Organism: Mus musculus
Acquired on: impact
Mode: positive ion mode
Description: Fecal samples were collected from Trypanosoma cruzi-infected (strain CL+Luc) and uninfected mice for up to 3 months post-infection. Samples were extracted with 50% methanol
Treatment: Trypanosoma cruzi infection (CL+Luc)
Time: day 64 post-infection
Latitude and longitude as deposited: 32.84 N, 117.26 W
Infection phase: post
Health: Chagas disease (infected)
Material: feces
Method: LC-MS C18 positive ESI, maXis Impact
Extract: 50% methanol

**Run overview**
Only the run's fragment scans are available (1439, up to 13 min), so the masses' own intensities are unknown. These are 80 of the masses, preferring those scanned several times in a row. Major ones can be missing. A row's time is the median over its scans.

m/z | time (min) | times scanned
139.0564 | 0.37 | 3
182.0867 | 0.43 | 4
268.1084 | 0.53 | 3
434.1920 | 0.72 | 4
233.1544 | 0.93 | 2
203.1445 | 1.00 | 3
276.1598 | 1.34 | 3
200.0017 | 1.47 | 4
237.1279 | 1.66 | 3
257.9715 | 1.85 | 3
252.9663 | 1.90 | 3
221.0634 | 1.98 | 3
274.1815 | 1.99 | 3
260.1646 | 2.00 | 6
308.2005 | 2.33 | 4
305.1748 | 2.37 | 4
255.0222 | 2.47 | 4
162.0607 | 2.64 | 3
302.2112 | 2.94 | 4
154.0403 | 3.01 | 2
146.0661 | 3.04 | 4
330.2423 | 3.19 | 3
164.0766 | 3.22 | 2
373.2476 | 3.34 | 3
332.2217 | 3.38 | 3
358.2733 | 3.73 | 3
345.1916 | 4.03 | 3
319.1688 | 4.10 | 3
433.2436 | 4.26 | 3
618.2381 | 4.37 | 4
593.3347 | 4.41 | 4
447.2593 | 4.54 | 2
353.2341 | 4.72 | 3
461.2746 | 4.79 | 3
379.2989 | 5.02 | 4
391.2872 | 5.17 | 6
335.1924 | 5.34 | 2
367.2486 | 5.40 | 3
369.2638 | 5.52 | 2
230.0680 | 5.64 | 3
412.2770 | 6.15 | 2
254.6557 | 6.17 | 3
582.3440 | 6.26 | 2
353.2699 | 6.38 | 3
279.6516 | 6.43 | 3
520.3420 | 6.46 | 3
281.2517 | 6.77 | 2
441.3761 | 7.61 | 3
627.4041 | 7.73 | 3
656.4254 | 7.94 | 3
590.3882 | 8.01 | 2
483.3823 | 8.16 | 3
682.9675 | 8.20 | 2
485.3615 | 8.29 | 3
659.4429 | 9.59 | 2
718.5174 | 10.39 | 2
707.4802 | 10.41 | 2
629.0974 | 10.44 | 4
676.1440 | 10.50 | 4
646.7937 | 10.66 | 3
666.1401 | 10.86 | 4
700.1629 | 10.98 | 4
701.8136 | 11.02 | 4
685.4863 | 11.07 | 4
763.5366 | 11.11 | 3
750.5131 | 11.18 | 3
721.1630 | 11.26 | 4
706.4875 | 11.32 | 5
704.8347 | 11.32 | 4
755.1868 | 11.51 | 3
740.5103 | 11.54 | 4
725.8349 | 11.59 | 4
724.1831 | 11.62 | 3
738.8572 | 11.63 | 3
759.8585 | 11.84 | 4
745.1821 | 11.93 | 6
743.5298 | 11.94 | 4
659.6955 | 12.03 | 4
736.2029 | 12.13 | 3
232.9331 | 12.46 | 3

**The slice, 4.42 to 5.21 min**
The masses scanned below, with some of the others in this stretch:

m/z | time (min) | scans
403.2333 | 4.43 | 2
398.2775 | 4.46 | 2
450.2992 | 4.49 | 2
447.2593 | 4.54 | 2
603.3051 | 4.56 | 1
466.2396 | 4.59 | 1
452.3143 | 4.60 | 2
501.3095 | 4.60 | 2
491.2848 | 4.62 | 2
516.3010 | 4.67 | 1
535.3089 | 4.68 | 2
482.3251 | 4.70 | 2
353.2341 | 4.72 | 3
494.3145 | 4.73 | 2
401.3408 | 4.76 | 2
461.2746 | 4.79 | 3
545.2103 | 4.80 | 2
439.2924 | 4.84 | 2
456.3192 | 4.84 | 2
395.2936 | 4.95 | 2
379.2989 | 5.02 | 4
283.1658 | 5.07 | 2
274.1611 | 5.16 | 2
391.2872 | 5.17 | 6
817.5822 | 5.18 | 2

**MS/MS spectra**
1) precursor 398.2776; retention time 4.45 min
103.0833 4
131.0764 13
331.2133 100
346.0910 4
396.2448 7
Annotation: Ion C18H40NO8+, likely [M+NH4]+ of C18H36O8; structure open. This ion alone may not settle the call. Estimated probability 0.79.
Annotated peaks: 331.2133: C17H31O6+

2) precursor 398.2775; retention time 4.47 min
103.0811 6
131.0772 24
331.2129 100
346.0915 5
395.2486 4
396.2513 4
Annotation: Ion C18H40NO8+, likely [M+NH4]+ of C18H36O8; structure open. This ion alone may not settle the call. Estimated probability 0.72.
Annotated peaks: 331.2129: C17H31O6+

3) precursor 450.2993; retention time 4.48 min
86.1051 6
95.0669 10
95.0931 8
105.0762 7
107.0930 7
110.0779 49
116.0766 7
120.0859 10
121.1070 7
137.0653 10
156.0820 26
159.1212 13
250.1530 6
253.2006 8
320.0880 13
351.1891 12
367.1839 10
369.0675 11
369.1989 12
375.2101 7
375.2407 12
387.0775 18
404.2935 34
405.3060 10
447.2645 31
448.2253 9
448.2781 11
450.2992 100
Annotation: Ion formula probably C24H40N3O5+. A better scan would help confirm this.

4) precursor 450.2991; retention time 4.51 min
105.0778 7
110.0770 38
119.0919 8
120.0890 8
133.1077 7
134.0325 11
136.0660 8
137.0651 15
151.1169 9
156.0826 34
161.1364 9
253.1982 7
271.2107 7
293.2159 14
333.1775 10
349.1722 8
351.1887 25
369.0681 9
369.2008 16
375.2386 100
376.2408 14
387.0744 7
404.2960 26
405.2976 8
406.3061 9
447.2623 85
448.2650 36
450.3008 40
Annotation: Ion formula probably C24H40N3O5+. A better scan would help confirm this.

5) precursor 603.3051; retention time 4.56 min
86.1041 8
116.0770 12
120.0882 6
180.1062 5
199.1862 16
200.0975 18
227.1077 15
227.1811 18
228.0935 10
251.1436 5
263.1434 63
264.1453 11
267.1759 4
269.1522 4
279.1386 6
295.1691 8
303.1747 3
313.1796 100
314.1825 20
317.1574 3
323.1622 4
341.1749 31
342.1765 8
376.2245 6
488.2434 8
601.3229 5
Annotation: Ion formula probably C30H43N4O9+. Estimated probability 0.53.
Annotated peaks: 227.1077: C15H15O2+; 227.1811: C17H23+; 251.1436: C18H19O+; 263.1434: C19H19O+; 267.1759: C19H23O+; 269.1522: C13H21N2O4+; 279.1386: C19H19O2+; 376.2245: C20H30N3O4+; 488.2434: C25H34N3O7+ (loss of C5H9NO2)

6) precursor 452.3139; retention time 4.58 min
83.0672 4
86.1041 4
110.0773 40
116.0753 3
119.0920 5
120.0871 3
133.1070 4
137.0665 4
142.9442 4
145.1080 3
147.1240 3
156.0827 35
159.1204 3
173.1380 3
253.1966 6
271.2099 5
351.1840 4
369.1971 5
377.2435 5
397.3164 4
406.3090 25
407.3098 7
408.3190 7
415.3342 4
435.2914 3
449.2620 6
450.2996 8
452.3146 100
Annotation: The ion is C24H42N3O5+. A better scan would help confirm this.

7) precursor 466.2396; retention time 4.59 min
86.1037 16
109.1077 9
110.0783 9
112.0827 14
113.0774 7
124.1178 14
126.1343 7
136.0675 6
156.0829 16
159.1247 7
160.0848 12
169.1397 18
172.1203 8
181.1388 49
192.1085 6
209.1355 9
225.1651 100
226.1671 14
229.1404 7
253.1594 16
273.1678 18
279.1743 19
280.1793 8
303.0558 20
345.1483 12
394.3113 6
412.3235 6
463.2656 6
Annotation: Ion C23H36N3O5S+, likely [M+H]+ of C23H35N3O5S; structure open. A better scan would help confirm this. Estimated probability 0.83.
Annotated peaks: 156.0829: C11H10N+; 225.1651: C17H21+; 229.1404: C11H21N2OS+

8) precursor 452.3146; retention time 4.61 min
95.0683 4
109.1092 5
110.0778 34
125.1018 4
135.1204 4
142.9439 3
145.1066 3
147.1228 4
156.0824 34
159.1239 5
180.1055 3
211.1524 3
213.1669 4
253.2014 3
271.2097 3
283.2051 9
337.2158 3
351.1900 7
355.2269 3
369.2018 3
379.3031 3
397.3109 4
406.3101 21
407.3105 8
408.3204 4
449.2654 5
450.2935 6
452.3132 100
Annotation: The ion is C24H42N3O5+. A better scan would help confirm this.

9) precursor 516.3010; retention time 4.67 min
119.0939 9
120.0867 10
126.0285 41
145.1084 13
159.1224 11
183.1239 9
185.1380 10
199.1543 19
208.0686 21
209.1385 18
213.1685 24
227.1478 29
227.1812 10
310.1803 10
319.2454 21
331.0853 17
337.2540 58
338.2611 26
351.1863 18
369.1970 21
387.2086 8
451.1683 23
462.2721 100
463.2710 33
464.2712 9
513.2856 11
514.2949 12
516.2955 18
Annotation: [M+H]+ of C26H45NO7S: Taurocholic acid, CC(CCC(=O)NCCS(=O)(=O)O)C1CCC2C3C(O)CC4CC(O)CCC4(C)C3CC(O)C12C, or an isomer much like it. Estimated probability 0.93.
Structure candidates for C26H45NO7S [M+H]+, most likely first: Taurocholic acid, CC(CCC(=O)NCCS(=O)(=O)O)C1CCC2C3C(O)CC4CC(O)CCC4(C)C3CC(O)C12C: 0.48; CC(CCC(=O)NCCS(=O)(=O)O)C1CCC2C3(O)CCC4CC(O)CCC4(C)C3CC(O)C12C: 0.06; something else: 0.46
Annotated peaks: 159.1224: C9H19S+; 185.1380: C11H21S+; 199.1543: C12H23S+; 213.1685: C13H25S+; 227.1478: C13H23OS+; 227.1812: C17H23+; 331.0853: C14H19O7S+ (loss of C12H27N); 337.2540: C24H33O+; 351.1863: C16H31O6S+ (loss of C10H15NO); 369.1970: C16H33O7S+ (loss of C10H13N); 462.2721: C26H40NO4S+ (loss of 3 H2O); 463.2710: C23H43O7S+ (loss of C3H3N); 464.2712: C22H42NO7S+ (loss of C4H4)

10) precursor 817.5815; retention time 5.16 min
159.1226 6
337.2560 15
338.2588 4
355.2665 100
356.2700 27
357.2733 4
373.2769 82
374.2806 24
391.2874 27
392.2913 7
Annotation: Ion formula probably C48H81O10+. Estimated probability 0.72.
Annotated peaks: 337.2560: C24H33O+; 355.2665: C24H35O2+; 373.2769: C24H37O3+; 391.2874: C24H39O4+

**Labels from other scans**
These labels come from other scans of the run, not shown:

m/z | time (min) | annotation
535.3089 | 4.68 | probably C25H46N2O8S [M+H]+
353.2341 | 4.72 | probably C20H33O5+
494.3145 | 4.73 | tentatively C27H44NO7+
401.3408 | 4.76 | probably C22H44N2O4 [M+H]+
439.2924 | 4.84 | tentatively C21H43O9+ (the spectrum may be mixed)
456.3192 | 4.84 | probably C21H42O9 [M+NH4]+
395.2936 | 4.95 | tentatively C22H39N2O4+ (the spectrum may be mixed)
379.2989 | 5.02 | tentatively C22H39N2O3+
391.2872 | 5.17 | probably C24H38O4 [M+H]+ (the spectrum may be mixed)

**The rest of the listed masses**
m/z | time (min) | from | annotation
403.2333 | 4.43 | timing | probably [M+Na]+ of the molecule that gives 398.2775 (C18H36O8)
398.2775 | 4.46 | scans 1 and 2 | probably C18H36O8 [M+NH4]+
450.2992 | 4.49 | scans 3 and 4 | tentatively C24H40N3O5+
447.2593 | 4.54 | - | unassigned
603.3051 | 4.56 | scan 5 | tentatively C30H43N4O9+
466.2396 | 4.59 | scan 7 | probably C23H35N3O5S [M+H]+
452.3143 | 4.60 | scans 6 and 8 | probably C24H42N3O5+
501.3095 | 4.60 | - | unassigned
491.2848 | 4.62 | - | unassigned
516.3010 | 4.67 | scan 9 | Taurocholic acid or an isomer, C26H45NO7S [M+H]+
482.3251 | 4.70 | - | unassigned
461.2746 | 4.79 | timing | probably [M+Na]+ of the molecule that gives 456.3192 (C21H42O9)
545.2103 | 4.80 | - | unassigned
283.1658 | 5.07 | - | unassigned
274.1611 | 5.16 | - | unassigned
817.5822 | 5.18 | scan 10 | tentatively C48H81O10+

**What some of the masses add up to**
- At 4.46 min, 2 masses probably come from one molecule, C18H36O8: 398.2775 [M+NH4]+ and 403.2333 [M+Na]+.
- At 4.84 min, 2 masses probably come from one molecule, C21H42O9: 456.3192 [M+NH4]+ and 461.2746 [M+Na]+.